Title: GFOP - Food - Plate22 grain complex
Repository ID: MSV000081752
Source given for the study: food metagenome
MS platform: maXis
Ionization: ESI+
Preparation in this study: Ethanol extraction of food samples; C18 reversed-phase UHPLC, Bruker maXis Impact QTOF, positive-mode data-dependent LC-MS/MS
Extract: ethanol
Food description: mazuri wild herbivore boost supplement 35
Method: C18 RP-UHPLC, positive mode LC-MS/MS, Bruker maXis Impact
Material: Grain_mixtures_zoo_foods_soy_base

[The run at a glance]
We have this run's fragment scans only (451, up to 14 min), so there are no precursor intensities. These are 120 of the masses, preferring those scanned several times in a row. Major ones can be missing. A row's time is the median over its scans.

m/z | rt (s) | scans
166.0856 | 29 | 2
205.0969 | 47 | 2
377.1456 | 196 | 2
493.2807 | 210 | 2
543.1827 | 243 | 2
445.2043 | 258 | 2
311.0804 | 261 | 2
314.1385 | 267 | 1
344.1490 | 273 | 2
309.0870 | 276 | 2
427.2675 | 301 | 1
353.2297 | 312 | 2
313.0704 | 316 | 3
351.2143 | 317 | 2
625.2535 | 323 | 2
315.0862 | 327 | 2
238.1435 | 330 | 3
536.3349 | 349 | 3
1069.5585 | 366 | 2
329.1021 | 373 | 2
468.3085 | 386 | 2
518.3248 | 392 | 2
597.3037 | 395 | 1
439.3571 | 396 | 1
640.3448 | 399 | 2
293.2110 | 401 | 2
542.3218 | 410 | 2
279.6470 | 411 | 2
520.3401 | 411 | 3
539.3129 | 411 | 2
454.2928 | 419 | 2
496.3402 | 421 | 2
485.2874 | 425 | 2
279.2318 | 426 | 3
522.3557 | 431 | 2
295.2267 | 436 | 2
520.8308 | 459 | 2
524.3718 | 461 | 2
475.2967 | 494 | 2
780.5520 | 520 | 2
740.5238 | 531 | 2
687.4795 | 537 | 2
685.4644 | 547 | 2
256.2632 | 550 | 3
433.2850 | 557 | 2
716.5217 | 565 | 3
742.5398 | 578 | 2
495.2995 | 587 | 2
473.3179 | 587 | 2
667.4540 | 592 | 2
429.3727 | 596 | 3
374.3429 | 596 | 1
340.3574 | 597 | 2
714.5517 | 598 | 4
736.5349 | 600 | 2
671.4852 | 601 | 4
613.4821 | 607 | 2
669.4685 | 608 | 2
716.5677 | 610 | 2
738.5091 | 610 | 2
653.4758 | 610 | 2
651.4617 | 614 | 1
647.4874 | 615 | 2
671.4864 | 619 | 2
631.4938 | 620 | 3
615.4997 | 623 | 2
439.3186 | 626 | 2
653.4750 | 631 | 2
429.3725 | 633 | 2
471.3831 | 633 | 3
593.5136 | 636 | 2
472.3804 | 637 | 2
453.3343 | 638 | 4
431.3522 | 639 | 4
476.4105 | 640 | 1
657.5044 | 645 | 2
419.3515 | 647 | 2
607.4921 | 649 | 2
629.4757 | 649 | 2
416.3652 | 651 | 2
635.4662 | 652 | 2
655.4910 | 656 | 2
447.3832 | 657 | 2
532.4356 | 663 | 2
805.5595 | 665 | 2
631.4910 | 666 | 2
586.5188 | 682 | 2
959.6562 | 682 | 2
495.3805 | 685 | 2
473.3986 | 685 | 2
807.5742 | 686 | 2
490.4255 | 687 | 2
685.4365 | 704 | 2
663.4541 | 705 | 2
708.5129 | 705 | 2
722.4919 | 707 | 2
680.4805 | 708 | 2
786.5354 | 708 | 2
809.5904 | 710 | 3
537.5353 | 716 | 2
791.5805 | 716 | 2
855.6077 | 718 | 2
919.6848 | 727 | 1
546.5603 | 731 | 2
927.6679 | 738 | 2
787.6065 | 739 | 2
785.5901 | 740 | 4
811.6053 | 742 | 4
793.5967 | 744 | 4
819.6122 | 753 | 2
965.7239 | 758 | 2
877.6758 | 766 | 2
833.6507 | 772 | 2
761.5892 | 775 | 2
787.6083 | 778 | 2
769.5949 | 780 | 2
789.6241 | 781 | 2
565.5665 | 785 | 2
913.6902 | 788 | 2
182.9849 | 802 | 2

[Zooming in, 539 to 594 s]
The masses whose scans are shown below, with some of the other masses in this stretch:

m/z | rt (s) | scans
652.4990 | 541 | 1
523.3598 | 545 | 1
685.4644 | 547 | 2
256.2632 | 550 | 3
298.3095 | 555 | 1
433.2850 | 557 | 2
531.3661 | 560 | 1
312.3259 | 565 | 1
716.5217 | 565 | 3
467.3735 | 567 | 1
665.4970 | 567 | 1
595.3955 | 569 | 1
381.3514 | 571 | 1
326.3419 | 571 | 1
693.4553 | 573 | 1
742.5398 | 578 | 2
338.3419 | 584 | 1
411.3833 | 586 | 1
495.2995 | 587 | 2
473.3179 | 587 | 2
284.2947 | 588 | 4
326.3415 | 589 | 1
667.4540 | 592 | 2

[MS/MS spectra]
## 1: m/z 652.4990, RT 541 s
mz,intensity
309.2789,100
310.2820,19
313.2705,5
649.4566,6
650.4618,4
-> Tentative composition C34H70NO10+. Confidence 0.56.
Annotated peaks:
- 309.2789: C20H37O2+

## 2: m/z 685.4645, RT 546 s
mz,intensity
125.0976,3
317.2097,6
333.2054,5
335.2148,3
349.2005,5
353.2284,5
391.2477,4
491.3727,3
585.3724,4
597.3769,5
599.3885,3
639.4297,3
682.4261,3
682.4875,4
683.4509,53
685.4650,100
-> Ranked ion formulas (unconfirmed): C39H66NaO8+ 0.31.

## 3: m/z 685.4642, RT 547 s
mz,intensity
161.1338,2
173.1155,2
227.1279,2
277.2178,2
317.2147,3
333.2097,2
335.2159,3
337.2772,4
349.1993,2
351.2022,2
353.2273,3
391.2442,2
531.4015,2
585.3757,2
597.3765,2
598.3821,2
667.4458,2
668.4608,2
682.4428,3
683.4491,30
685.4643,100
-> Tentative composition C39H66NaO8+.

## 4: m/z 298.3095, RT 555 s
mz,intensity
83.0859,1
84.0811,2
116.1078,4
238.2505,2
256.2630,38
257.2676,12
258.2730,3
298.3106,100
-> C19H40NO+; most likely C19H39NO as [M+H]+. No structure assigned. Confidence 0.87.
Annotated peaks:
- 84.0811: C5H10N+
- 256.2630: C16H34NO+ loss of C3H6
- 298.3106: precursor

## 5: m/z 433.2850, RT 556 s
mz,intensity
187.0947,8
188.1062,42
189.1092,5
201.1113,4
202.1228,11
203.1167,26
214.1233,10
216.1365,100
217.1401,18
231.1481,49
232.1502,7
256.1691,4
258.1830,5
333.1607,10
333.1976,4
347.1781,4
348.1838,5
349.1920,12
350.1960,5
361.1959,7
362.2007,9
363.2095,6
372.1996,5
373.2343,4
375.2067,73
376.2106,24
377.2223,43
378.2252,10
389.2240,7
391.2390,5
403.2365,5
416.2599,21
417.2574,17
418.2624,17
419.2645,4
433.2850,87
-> The ion is C28H37N2O2+. Confidence 0.95. Class: Quinolines and derivatives.
Annotated peaks:
- 188.1062: C12H14NO+
- 202.1228: C13H16NO+
- 203.1167: C12H15N2O+
- 214.1233: C14H16NO+
- 231.1481: C14H19N2O+
- 256.1691: C17H22NO+ loss of C11H15NO
- 333.1607: C21H21N2O2+ loss of C7H16
- 349.1920: C22H25N2O2+ loss of C6H12
- 375.2067: C24H27N2O2+ loss of C4H10
- 377.2223: C24H29N2O2+ loss of C4H8
- 391.2390: C25H31N2O2+ loss of C3H6
- 403.2365: C26H31N2O2+ loss of C2H6
- 418.2624: C27H34N2O2+•
- 433.2850: precursor

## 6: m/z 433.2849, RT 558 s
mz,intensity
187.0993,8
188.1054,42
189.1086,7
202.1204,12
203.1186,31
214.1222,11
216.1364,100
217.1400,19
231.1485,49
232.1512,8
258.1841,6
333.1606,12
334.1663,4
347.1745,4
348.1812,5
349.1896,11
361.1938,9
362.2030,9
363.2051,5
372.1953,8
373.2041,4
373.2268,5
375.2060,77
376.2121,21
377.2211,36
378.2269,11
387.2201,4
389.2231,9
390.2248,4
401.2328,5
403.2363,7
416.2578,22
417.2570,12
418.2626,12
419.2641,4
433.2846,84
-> The ion is C28H37N2O2+.

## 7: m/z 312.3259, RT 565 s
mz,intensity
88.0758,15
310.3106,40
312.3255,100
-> C20H42NO+; most likely C20H41NO as [M+H]+. No structure assigned.

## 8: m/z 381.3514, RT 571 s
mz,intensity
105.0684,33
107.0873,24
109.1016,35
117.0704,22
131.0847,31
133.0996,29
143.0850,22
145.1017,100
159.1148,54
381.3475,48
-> Tentative composition C28H45+. Confidence 0.66.
Annotated peaks:
- 109.1016: C8H13+
- 117.0704: C9H9+
- 131.0847: C10H11+
- 143.0850: C11H11+
- 145.1017: C11H13+
- 381.3475: precursor

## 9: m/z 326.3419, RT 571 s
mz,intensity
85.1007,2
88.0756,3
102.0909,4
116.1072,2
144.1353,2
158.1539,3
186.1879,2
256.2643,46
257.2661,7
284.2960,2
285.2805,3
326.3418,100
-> C21H44NO+; most likely C21H43NO as [M+H]+. No structure assigned. Confidence 0.98.
Annotated peaks:
- 85.1007: C6H13+
- 88.0756: C4H10NO+
- 102.0909: C5H12NO+
- 116.1072: C6H14NO+
- 158.1539: C9H20NO+ loss of C12H24
- 256.2643: C16H34NO+ loss of C5H10
- 326.3418: precursor
Candidates for C21H43NO [M+H]+, with the chance of each:
- 16% amylamine-C16:0, CCCCCCCCCCCCCCCC(=O)NCCCCC
- 10% N-(3-methylbutyl)hexadecanamide, CCCCCCCCCCCCCCCC(=O)NCCC(C)C
- 6% CCCCCCCCCCCCCCCC(=O)NCC(C)CC (in silico)
- 68% other

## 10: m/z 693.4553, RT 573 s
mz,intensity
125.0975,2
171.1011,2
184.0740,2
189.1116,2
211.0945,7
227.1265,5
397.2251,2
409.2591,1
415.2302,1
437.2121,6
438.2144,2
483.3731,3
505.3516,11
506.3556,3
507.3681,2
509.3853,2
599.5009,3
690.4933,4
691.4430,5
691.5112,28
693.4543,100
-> The ion is C37H66NaO10+.

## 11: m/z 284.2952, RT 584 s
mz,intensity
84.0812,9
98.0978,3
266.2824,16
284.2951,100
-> C18H38NO+; most likely C18H37NO as [M+H]+. No structure assigned. Confidence 0.82.
Annotated peaks:
- 84.0812: C5H10N+
- 266.2824: C18H36N+ loss of H2O
- 284.2951: precursor

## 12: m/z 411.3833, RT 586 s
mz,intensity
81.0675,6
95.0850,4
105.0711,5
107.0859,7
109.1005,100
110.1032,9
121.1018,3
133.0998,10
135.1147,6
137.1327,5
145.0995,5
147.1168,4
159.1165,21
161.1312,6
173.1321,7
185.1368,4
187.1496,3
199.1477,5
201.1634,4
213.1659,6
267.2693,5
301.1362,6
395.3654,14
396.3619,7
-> Ranked ion formulas (unconfirmed): C26H51O3+ 0.57. The first would be C26H50O3 as [M+H]+. Under C26H51O3+: assigned product ions: 173.1321 C13H17+, 161.1312 C12H17+, 159.1165 C12H15+, 137.1327 C10H17+, 109.1005 C8H13+, 107.0859 C8H11+, 95.0850 C7H11+.

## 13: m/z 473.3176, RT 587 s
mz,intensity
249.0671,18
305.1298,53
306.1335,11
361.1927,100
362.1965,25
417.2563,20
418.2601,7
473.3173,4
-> C29H46O3P+; most likely C29H45O3P as [M+H]+. No structure assigned. Confidence 0.94.
Annotated peaks:
- 249.0671: C13H14O3P+
- 305.1298: C17H22O3P+ loss of C12H24
- 361.1927: C21H30O3P+ loss of C8H16
- 417.2563: C25H38O3P+ loss of C4H8
- 473.3173: precursor
Candidates for C29H45O3P [M+H]+, with the chance of each:
- 25% CC(C)(C)c1ccc(OP(C)(=O)Oc2ccc(C(C)(C)C)cc2C(C)(C)C)c(C(C)(C)C)c1
- 14% bis(2,4-ditert-butylphenyl) methyl phosphite, COP(Oc1ccc(C(C)(C)C)cc1C(C)(C)C)Oc1ccc(C(C)(C)C)cc1C(C)(C)C
- 11% Cc1cc(C(C)(C)C)c(OP(O)Oc2ccc(C(C)(C)C)cc2C(C)(C)C)c(C(C)(C)C)c1
- 50% other

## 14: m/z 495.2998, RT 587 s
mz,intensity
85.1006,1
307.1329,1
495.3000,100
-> Comes out with scan 13, and together they fit one molecule, C29H45O3P, as [M+H]+ there and [M+Na]+ here. So this ion is probably C29H45NaO3P+.
Annotated peaks:
- 85.1006: C6H13+
- 495.3000: precursor

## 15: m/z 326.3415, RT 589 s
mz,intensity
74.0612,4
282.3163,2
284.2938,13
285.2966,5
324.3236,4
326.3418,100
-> C21H44NO+; most likely C21H43NO as [M+H]+. No structure assigned. Confidence 0.89.
Annotated peaks:
- 282.3163: C19H40N+ loss of C2H4O
- 284.2938: C18H38NO+ loss of C3H6
- 326.3418: precursor

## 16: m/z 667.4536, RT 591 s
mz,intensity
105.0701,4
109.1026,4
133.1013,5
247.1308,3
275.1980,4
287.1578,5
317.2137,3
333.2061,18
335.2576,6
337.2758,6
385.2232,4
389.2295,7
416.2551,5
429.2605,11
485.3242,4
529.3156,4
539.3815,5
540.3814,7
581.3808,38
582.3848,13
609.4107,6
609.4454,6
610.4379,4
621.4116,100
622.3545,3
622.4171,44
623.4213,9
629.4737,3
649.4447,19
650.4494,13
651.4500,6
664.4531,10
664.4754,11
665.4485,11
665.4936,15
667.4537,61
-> Losses from the precursor: C2H6O to 621.4116. Ranked ion formulas (unconfirmed): C34H68O10P+ 0.62; C36H63N2O9+ 0.20; C39H64NaO7+ 0.10. The first would be C34H67O10P as [M+H]+. Under C34H68O10P+: peaks explained: 649.4447 C34H66O9P+, 621.4116 C32H62O9P+, 609.4454 C32H66O8P+, 609.4107 C31H62O9P+, 581.3808 C29H58O9P+, 429.2605 C19H42O8P+, 389.2295 C16H38O8P+, 335.2576 C21H35O3+, 333.2061 C20H29O4+, 133.1013 C10H13+, 105.0701 C8H9+.

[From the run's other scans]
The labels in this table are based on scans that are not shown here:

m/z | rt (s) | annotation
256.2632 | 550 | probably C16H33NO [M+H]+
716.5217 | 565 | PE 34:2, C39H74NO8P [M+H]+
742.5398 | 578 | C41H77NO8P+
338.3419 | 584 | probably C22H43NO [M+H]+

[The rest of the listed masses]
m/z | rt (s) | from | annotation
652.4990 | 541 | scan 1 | tentatively C34H70NO10+
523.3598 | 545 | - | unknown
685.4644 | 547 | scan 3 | tentatively C39H66NaO8+
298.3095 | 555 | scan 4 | probably C19H39NO [M+H]+
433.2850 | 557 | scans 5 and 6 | C28H37N2O2+
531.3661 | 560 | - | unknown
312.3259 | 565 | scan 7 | probably C20H41NO [M+H]+
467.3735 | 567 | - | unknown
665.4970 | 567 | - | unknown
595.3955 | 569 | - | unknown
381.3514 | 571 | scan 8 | tentatively C28H45+
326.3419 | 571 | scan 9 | probably C21H43NO [M+H]+
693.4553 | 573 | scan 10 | probably C37H66NaO10+
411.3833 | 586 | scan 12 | unknown
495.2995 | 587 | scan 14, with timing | probably [M+Na]+ of the molecule that gives 473.3179 (C29H45O3P)
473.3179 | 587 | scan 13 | probably C29H45O3P [M+H]+
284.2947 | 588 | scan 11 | probably C18H37NO [M+H]+
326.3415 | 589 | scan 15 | probably C21H43NO [M+H]+
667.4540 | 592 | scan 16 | unknown

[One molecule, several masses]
- At 587 s, 2 masses probably come from one molecule, C29H45O3P: 473.3179 [M+H]+ and 495.2995 [M+Na]+.